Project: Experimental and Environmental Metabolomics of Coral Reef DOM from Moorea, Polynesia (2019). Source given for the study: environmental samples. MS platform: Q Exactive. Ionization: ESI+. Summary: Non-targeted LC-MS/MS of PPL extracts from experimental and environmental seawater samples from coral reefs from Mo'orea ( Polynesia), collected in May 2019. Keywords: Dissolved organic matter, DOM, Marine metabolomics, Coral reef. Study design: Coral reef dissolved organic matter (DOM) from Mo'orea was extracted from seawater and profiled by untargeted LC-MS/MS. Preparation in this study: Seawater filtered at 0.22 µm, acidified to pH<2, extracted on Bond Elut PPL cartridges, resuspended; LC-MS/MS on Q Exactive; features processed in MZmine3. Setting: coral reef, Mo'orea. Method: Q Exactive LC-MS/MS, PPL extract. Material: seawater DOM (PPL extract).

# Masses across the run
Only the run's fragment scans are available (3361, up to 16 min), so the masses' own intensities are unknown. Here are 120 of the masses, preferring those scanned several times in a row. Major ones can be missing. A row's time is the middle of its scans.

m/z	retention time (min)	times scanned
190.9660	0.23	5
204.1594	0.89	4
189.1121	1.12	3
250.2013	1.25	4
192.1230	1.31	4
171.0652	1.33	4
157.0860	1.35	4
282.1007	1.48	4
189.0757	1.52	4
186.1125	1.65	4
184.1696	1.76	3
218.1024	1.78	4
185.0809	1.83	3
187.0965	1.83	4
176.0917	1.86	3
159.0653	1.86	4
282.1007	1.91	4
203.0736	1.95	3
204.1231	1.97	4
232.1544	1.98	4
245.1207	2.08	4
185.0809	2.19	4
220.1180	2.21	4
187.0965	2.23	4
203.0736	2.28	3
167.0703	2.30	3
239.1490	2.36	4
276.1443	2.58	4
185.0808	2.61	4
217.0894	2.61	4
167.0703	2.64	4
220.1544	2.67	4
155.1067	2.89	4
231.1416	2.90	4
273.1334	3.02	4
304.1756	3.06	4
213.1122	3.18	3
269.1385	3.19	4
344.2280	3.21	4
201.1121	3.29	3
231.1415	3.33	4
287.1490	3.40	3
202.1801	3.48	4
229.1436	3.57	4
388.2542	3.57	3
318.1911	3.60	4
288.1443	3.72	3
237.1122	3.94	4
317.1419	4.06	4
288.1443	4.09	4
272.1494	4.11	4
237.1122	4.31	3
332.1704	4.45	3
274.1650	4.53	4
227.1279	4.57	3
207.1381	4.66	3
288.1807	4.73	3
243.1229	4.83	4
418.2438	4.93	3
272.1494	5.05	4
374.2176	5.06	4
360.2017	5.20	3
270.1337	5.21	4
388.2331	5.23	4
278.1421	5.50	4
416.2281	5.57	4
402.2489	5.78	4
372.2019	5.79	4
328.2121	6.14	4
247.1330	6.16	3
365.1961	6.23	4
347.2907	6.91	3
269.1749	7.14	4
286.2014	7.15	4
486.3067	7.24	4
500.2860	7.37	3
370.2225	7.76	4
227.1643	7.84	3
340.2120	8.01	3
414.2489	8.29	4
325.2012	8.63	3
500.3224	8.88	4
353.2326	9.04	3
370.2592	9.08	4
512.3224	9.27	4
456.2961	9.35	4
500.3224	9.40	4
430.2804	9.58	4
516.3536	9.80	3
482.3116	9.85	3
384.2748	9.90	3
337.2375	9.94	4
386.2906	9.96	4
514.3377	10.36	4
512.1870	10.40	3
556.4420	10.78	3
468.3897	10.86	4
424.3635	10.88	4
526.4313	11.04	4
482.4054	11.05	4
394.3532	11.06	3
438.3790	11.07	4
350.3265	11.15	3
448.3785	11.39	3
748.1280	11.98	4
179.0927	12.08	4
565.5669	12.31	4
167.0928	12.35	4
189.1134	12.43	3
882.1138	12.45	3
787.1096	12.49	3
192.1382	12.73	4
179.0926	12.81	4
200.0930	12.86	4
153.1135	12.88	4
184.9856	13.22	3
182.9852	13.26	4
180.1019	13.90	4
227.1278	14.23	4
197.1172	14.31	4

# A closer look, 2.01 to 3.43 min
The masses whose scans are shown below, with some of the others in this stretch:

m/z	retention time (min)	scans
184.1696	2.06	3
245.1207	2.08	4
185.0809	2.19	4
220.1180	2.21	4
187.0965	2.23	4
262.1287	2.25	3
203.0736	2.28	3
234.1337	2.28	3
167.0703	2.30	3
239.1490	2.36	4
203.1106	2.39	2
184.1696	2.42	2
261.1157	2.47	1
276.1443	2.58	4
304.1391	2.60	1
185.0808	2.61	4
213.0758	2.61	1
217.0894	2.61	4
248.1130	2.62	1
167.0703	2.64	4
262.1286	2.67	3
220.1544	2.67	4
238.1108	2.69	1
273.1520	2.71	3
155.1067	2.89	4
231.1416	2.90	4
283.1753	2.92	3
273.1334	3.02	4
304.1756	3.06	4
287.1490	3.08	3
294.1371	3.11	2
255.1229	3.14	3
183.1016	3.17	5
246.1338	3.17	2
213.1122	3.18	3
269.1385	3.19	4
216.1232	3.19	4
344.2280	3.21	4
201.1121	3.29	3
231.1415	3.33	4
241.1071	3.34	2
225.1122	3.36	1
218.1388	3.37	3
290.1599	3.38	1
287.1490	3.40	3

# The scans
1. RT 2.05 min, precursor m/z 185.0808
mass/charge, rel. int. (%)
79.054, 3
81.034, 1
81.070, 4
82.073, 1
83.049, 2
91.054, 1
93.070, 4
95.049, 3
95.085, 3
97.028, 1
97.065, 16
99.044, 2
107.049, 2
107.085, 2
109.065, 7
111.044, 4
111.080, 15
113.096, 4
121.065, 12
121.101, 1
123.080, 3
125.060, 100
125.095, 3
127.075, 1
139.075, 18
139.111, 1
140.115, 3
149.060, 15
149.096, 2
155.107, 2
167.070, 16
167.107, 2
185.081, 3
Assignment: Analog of Papyracillic acid A (C=C1C(C)C(C)(O)OC12OC(=O)C=C2OC); mass difference -42.0106, -C2H2O. Ion C9H13O4+, neutral C9H12O4. The formula is firmer than the structure.
Peak formulas, by exact mass: 79.054 C6H7+; 81.070 C6H9+; 83.049 C5H7O+; 91.054 C7H7+ loss of C2H6O4; 93.070 C7H9+ loss of C2H4O4; 95.049 C6H7O+ loss of C3H6O3; 97.028 C5H5O2+ loss of C4H8O2; 97.065 C6H9O+ loss of C3H4O3; 107.049 C7H7O+ loss of C2H6O3; 109.065 C7H9O+ loss of C2H4O3; 111.044 C6H7O2+ loss of C3H6O2; 111.080 C7H11O+ loss of C2H2O3; 149.060 C9H9O2+ loss of 2 H2O; 167.070 C9H11O3+ loss of H2O; 185.081 precursor

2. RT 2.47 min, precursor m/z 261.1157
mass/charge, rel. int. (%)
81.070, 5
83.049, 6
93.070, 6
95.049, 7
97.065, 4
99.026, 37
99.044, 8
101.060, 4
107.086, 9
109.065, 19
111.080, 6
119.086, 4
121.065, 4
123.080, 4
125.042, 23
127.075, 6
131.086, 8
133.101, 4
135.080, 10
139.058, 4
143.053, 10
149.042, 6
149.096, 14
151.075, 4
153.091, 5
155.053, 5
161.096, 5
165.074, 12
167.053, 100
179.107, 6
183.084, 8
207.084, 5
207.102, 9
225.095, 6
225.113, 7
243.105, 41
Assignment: Ion formula probably C12H21O4S+. Estimated probability 0.72.
Peak formulas, by exact mass: 81.070 C6H9+; 83.049 C5H7O+; 93.070 C7H9+; 95.049 C6H7O+; 99.026 C5H7S+; 99.044 C5H7O2+; 107.086 C8H11+; 109.065 C7H9O+; 111.080 C7H11O+; 119.086 C9H11+; 125.042 C7H9S+; 131.086 C10H11+; 139.058 C8H11S+; 143.053 C7H11OS+; 149.042 C9H9S+; 151.075 C9H11O2+; 155.053 C8H11OS+; 161.096 C11H13O+; 165.074 C10H13S+; 167.053 C9H11OS+; 179.107 C11H15O2+; 183.084 C10H15OS+ loss of C2H6O3; 207.084 C12H15OS+ loss of 3 H2O; 207.102 C12H15O3+; 225.095 C12H17O2S+ loss of 2 H2O; 225.113 C12H17O4+; 243.105 C12H19O3S+ loss of H2O

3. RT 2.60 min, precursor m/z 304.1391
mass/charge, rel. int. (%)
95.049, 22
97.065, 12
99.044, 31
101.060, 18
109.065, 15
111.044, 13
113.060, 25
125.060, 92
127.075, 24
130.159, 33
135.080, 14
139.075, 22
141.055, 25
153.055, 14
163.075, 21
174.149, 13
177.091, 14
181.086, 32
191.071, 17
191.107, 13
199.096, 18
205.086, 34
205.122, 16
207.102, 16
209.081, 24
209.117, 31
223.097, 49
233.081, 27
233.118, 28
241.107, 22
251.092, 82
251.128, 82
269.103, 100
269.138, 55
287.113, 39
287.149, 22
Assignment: Ion C13H22NO7+, likely [M+NH4]+ of C13H18O7; structure open. Estimated probability 0.90.
Peak formulas, by exact mass: 95.049 C6H7O+; 97.065 C6H9O+; 99.044 C5H7O2+; 101.060 C5H9O2+; 109.065 C7H9O+; 111.044 C6H7O2+; 113.060 C6H9O2+; 141.055 C7H9O3+; 153.055 C8H9O3+; 163.075 C10H11O2+; 174.149 C9H20NO2+; 177.091 C11H13O2+; 181.086 C10H13O3+; 191.071 C11H11O3+; 191.107 C12H15O2+; 199.096 C10H15O4+; 205.086 C12H13O3+; 207.102 C12H15O3+; 209.081 C11H13O4+; 209.117 C12H17O3+ loss of CH5NO4; 223.097 C12H15O4+; 233.081 C13H13O4+; 241.107 C12H17O5+ loss of CH5NO2; 251.092 C13H15O5+ loss of 2 H2O + NH3; 269.103 C13H17O6+ loss of H2O + NH3; 287.113 C13H19O7+ loss of NH3

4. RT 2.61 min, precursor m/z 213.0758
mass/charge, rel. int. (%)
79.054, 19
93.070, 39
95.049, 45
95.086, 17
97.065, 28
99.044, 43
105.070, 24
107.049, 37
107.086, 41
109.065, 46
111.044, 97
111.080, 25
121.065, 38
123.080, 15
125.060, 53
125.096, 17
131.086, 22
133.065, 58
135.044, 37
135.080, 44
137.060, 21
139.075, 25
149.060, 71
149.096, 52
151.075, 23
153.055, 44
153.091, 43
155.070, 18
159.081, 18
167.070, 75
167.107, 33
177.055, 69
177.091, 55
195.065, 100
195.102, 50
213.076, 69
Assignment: The ion is C10H13O5+. Estimated probability 1.00.
Peak formulas, by exact mass: 79.054 C6H7+; 93.070 C7H9+; 95.049 C6H7O+; 95.086 C7H11+; 97.065 C6H9O+; 99.044 C5H7O2+; 105.070 C8H9+; 107.049 C7H7O+; 107.086 C8H11+; 109.065 C7H9O+; 111.044 C6H7O2+; 111.080 C7H11O+; 133.065 C9H9O+ loss of CH4O4; 135.044 C8H7O2+ loss of C2H6O3; 137.060 C8H9O2+ loss of C2H4O3; 149.060 C9H9O2+ loss of CH2O2 + H2O; 151.075 C9H11O2+ loss of CH2O3; 153.055 C8H9O3+ loss of C2H4O2; 155.070 C8H11O3+ loss of C2H2O2; 167.070 C9H11O3+ loss of CH2O2; 177.055 C10H9O3+ loss of 2 H2O; 195.065 C10H11O4+ loss of H2O; 213.076 precursor

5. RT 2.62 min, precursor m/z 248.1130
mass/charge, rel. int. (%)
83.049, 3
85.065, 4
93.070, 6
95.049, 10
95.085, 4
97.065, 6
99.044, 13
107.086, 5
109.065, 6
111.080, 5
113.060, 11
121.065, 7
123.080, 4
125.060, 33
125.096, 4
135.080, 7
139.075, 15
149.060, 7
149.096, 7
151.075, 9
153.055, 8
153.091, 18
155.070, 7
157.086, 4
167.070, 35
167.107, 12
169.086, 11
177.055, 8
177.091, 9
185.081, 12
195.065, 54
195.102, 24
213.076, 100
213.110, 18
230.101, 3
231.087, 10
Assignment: Ion C10H18NO6+, likely [M+NH4]+ of C10H14O6; structure open. Estimated probability 0.95.
Peak formulas, by exact mass: 85.065 C5H9O+; 93.070 C7H9+; 95.049 C6H7O+; 97.065 C6H9O+; 99.044 C5H7O2+; 107.086 C8H11+; 109.065 C7H9O+; 111.080 C7H11O+; 113.060 C6H9O2+; 149.060 C9H9O2+; 151.075 C9H11O2+; 153.055 C8H9O3+; 155.070 C8H11O3+ loss of C2H7NO3; 157.086 C8H13O3+ loss of C2H5NO3; 167.070 C9H11O3+; 169.086 C9H13O3+ loss of CH5NO3; 177.055 C10H9O3+; 185.081 C9H13O4+ loss of CH5NO2; 195.065 C10H11O4+ loss of 2 H2O + NH3; 213.076 C10H13O5+ loss of H2O + NH3; 231.087 C10H15O6+ loss of NH3

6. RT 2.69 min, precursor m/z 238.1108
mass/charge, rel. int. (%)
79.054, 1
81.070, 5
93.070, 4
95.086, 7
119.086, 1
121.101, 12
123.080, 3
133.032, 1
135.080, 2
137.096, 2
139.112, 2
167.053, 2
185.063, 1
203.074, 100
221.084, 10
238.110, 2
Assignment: Ion C9H20NO4S+, likely [M+NH4]+ of C9H16O4S; structure open. Estimated probability 0.96.
Peak formulas, by exact mass: 81.070 C6H9+; 93.070 C7H9+; 95.086 C7H11+; 203.074 C9H15O3S+ loss of H2O + NH3; 221.084 C9H17O4S+ loss of NH3; 238.110 precursor

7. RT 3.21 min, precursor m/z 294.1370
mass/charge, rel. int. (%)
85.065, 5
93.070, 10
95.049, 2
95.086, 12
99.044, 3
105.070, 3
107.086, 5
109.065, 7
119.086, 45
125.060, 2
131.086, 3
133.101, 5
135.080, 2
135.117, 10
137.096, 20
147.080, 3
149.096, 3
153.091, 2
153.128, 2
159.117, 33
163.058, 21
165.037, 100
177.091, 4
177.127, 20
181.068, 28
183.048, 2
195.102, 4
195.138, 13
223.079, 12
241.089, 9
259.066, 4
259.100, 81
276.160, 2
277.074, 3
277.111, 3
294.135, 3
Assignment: The ion is C12H24NO5S+. Estimated probability 0.99.
Peak formulas, by exact mass: 85.065 C5H9O+; 93.070 C7H9+; 95.086 C7H11+; 107.086 C8H11+; 109.065 C7H9O+; 119.086 C9H11+; 135.117 C10H15+; 159.117 C12H15+; 163.058 C10H11S+; 165.037 C9H9OS+; 181.068 C10H13OS+; 195.102 C11H15O3+; 195.138 C12H19O2+; 223.079 C12H15O2S+; 241.089 C12H17O3S+ loss of 2 H2O + NH3; 259.100 C12H19O4S+ loss of H2O + NH3; 294.135 precursor

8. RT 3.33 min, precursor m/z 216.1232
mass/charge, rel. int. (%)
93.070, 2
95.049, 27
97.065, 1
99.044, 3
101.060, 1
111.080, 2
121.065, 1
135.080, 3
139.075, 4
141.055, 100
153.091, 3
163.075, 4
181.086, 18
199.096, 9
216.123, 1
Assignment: Ion C10H18NO4+, likely [M+NH4]+ of C10H14O4; structure open. Estimated probability 0.95.
Peak formulas, by exact mass: 95.049 C6H7O+; 141.055 C7H9O3+ loss of C3H9NO; 163.075 C10H11O2+ loss of 2 H2O + NH3; 181.086 C10H13O3+ loss of H2O + NH3; 199.096 C10H15O4+ loss of NH3; 216.123 precursor

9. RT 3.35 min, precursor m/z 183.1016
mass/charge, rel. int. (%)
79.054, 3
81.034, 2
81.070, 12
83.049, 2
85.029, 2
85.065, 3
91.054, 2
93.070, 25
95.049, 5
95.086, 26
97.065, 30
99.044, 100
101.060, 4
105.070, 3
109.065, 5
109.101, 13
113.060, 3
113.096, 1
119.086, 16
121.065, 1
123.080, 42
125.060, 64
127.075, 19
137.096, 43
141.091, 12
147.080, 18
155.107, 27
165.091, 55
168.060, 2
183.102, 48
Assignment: The ion is C10H15O3+. Estimated probability 1.00.
Peak formulas, by exact mass: 81.070 C6H9+; 93.070 C7H9+ loss of C3H6O3; 95.049 C6H7O+ loss of C4H8O2; 95.086 C7H11+ loss of C3H4O3; 97.065 C6H9O+ loss of C4H6O2; 99.044 C5H7O2+ loss of C5H8O; 101.060 C5H9O2+ loss of C5H6O; 109.065 C7H9O+ loss of C3H6O2; 109.101 C8H13+ loss of C2H2O3; 119.086 C9H11+ loss of CH2O2 + H2O; 141.091 C8H13O2+ loss of C2H2O; 147.080 C10H11O+ loss of 2 H2O; 155.107 C9H15O2+ loss of CO; 183.102 precursor

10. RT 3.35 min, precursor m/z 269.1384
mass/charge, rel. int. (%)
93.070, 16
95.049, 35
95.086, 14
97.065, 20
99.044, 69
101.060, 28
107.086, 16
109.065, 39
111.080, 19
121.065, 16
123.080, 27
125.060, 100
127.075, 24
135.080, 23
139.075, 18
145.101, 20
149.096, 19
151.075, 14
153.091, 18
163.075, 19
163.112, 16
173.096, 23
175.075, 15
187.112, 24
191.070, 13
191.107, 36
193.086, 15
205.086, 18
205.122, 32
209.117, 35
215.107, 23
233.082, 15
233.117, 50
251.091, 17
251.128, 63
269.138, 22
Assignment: The ion is C14H21O5+. Estimated probability 1.00.
Peak formulas, by exact mass: 93.070 C7H9+; 95.049 C6H7O+; 95.086 C7H11+; 97.065 C6H9O+; 99.044 C5H7O2+; 101.060 C5H9O2+; 107.086 C8H11+; 109.065 C7H9O+; 111.080 C7H11O+; 151.075 C9H11O2+; 163.075 C10H11O2+; 163.112 C11H15O+; 173.096 C12H13O+; 175.075 C11H11O2+; 187.112 C13H15O+; 191.070 C11H11O3+; 191.107 C12H15O2+ loss of C2H6O3; 193.086 C11H13O3+ loss of C3H8O2; 205.086 C12H13O3+; 205.122 C13H17O2+ loss of CH2O2 + H2O; 209.117 C12H17O3+ loss of C2H4O2; 215.107 C14H15O2+ loss of 3 H2O; 233.117 C14H17O3+ loss of 2 H2O; 251.128 C14H19O4+ loss of H2O; 269.138 precursor

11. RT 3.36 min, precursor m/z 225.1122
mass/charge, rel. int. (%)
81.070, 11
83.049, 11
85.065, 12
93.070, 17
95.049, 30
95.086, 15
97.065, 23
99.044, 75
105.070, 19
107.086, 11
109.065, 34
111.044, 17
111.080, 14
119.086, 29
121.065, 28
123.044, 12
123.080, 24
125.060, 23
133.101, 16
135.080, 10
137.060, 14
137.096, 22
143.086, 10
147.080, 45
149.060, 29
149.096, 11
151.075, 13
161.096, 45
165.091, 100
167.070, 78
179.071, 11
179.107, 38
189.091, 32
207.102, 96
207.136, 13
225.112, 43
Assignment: The ion is C12H17O4+. Estimated probability 1.00.
Peak formulas, by exact mass: 81.070 C6H9+; 83.049 C5H7O+; 85.065 C5H9O+; 93.070 C7H9+; 95.049 C6H7O+; 95.086 C7H11+; 97.065 C6H9O+; 99.044 C5H7O2+; 105.070 C8H9+; 107.086 C8H11+; 109.065 C7H9O+; 111.044 C6H7O2+; 111.080 C7H11O+; 119.086 C9H11+; 123.044 C7H7O2+; 137.060 C8H9O2+ loss of C4H8O2; 143.086 C11H11+; 147.080 C10H11O+ loss of C2H6O3; 149.060 C9H9O2+ loss of C3H8O2; 151.075 C9H11O2+ loss of C3H6O2; 161.096 C11H13O+ loss of CH2O2 + H2O; 167.070 C9H11O3+ loss of C3H6O; 179.071 C10H11O3+ loss of C2H6O; 179.107 C11H15O2+ loss of CH2O2; 189.091 C12H13O2+ loss of 2 H2O; 207.102 C12H15O3+ loss of H2O; 225.112 precursor

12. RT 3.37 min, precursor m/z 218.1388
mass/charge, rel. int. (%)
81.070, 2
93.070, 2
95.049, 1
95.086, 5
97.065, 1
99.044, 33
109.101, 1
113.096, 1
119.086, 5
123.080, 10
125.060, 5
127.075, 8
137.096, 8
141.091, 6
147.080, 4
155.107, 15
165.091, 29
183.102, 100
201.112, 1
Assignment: Ion C10H20NO4+, likely [M+NH4]+ of C10H16O4; structure open. Estimated probability 0.99.
Peak formulas, by exact mass: 95.086 C7H11+; 99.044 C5H7O2+; 119.086 C9H11+; 141.091 C8H13O2+ loss of C2H7NO2; 147.080 C10H11O+; 155.107 C9H15O2+ loss of CH5NO2; 183.102 C10H15O3+ loss of H2O + NH3
Ranked candidates for C10H16O4 [M+NH4]+: 6,9-dioxo-decanoic acid, CC(=O)CCC(=O)CCCCC(=O)O: 22%; none of these: 78%

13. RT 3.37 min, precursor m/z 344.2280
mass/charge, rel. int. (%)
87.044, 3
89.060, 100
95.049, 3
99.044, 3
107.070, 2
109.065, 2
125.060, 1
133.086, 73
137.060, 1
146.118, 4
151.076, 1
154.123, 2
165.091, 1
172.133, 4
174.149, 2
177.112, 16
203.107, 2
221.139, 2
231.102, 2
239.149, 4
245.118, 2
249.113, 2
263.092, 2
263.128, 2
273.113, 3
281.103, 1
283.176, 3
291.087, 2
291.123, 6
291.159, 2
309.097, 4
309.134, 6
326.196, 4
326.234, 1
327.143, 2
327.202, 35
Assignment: heptaethylene glycol, OCCOCCOCCOCCOCCOCCOCCO; C14H30O8, [M+NH4]+. No standard was run. Estimated probability 0.93. Likely class: Organooxygen compounds.
Peak formulas, by exact mass: 89.060 C4H9O2+; 172.133 C9H18NO2+; 177.112 C8H17O4+; 327.202 C14H31O8+ loss of NH3
Ranked candidates for C14H30O8 [M+NH4]+: heptaethylene glycol, OCCOCCOCCOCCOCCOCCOCCO: 93%; none of these: 7%

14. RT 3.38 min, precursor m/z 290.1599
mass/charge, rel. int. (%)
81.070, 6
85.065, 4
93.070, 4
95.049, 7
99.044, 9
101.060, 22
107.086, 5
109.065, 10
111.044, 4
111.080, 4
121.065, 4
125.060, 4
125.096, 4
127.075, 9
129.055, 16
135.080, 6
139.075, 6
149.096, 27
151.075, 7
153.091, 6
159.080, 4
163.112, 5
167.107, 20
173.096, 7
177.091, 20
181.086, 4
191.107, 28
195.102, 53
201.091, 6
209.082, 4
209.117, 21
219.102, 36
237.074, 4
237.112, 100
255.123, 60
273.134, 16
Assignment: Ion C13H24NO6+, likely [M+NH4]+ of C13H20O6; structure open. Estimated probability 0.99.
Peak formulas, by exact mass: 81.070 C6H9+; 85.065 C5H9O+; 95.049 C6H7O+; 99.044 C5H7O2+; 101.060 C5H9O2+; 107.086 C8H11+; 109.065 C7H9O+; 111.080 C7H11O+; 129.055 C6H9O3+; 151.075 C9H11O2+; 159.080 C11H11O+; 163.112 C11H15O+; 173.096 C12H13O+; 177.091 C11H13O2+; 191.107 C12H15O2+; 195.102 C11H15O3+; 201.091 C13H13O2+; 209.117 C12H17O3+; 219.102 C13H15O3+; 237.112 C13H17O4+ loss of 2 H2O + NH3; 255.123 C13H19O5+ loss of H2O + NH3; 273.134 C13H21O6+ loss of NH3

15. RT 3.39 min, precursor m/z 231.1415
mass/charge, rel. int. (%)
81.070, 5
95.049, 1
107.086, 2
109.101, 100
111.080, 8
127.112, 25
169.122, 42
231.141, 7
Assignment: The ion is C12H23O2S+. Estimated probability 0.99.
Peak formulas, by exact mass: 81.070 C6H9+; 109.101 C8H13+; 111.080 C7H11O+; 127.112 C8H15O+; 169.122 C10H17O2+ loss of C2H6S; 231.141 precursor

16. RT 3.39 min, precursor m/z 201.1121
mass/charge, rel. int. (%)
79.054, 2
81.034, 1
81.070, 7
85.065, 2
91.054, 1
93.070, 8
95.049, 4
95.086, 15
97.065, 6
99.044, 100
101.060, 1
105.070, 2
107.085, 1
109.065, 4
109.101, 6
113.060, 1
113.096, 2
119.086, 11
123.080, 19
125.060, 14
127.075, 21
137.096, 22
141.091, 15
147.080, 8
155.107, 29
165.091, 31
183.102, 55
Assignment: The ion is C10H17O4+. Estimated probability 1.00.
Peak formulas, by exact mass: 81.070 C6H9+; 93.070 C7H9+; 95.049 C6H7O+; 95.086 C7H11+; 97.065 C6H9O+; 99.044 C5H7O2+; 109.101 C8H13+ loss of C2H4O4; 119.086 C9H11+; 141.091 C8H13O2+ loss of C2H4O2; 147.080 C10H11O+ loss of 3 H2O; 155.107 C9H15O2+ loss of CH2O2; 183.102 C10H15O3+ loss of H2O

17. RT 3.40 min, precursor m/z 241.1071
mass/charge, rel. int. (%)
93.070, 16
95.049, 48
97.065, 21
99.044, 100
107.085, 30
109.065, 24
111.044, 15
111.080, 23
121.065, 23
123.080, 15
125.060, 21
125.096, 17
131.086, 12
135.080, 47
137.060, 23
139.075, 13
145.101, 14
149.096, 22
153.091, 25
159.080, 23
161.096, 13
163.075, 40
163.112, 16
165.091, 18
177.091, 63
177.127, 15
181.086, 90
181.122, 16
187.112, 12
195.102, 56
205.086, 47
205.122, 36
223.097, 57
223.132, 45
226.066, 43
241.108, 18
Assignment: Ion C12H17O5+, likely [M+H]+ of C12H16O5; structure open. Estimated probability 0.71.
Peak formulas, by exact mass: 93.070 C7H9+; 95.049 C6H7O+; 97.065 C6H9O+; 99.044 C5H7O2+; 107.085 C8H11+; 109.065 C7H9O+; 111.044 C6H7O2+; 111.080 C7H11O+; 131.086 C10H11+; 137.060 C8H9O2+; 159.080 C11H11O+; 161.096 C11H13O+ loss of CH4O4; 163.075 C10H11O2+ loss of C2H6O3; 163.112 C11H15O+ loss of CH2O4; 177.091 C11H13O2+ loss of CH2O2 + H2O; 181.086 C10H13O3+ loss of C2H4O2; 195.102 C11H15O3+ loss of CH2O2; 205.086 C12H13O3+ loss of 2 H2O; 223.097 C12H15O4+ loss of H2O; 241.108 precursor
Ranked candidates for C12H16O5 [M+H]+: 3-methyl-5-carboxypropyl-2-furanpropanoic acid, Cc1cc(CCCC(=O)O)oc1CCC(=O)O: 6%; 3,4-dimethyl-5-carboxyethyl-2-furanpropanoic acid, Cc1c(CCC(=O)O)oc(CCC(=O)O)c1C: 5%; Penicyclone A, CC1=CC(=O)C2(CCC(C)C(=O)O2)C(O)C1O: 3%; none of these: 86%

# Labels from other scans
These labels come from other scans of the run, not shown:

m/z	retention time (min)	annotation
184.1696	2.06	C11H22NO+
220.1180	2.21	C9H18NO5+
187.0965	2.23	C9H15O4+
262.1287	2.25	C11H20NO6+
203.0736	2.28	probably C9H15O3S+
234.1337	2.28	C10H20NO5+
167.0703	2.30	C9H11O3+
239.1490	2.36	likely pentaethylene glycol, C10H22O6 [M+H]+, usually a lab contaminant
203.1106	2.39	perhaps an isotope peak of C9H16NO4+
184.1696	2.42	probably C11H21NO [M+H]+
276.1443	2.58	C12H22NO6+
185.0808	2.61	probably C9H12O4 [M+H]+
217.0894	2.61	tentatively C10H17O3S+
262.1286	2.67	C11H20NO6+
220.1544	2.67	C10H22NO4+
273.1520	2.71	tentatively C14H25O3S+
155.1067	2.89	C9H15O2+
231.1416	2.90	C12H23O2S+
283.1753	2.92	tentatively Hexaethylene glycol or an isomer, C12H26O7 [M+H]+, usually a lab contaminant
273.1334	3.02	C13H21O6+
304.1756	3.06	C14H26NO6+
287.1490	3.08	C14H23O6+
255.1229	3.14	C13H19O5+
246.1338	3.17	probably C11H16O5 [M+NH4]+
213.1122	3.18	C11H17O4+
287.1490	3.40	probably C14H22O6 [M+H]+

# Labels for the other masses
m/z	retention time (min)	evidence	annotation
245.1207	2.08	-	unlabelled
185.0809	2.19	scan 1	C9H13O4+
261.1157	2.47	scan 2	tentatively C12H21O4S+
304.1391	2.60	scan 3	probably C13H18O7 [M+NH4]+
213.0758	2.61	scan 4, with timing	probably [M+H-H2O]+ of the molecule that gives 248.1130 (C10H14O6)
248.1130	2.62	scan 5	probably C10H14O6 [M+NH4]+
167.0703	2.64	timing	probably [M+H-H2O]+ of the molecule that gives 185.0808 (C9H12O4)
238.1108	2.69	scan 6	probably C9H16O4S [M+NH4]+
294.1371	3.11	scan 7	C12H24NO5S+
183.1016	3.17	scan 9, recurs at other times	C10H15O3+ (perhaps background, or a peak's tail)
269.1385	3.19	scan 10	C14H21O5+
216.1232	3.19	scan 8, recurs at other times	probably C10H14O4 [M+NH4]+ (perhaps background, or a peak's tail)
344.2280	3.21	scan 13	heptaethylene glycol, C14H30O8 [M+NH4]+, usually a lab contaminant
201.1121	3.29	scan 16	C10H17O4+
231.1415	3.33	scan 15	C12H23O2S+
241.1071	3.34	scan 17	probably C12H16O5 [M+H]+
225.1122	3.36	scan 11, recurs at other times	C12H17O4+ (perhaps background, or a peak's tail)
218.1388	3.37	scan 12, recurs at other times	probably C10H16O4 [M+NH4]+ (perhaps background, or a peak's tail)
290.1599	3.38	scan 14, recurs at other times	probably C13H20O6 [M+NH4]+ (perhaps background, or a peak's tail)

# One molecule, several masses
- At 2.61 min, 2 masses probably come from one molecule, C9H12O4: 185.0808 [M+H]+ and 167.0703 [M+H-H2O]+.
- At 2.62 min, 2 masses probably come from one molecule, C10H14O6: 248.1130 [M+NH4]+ and 213.0758 [M+H-H2O]+.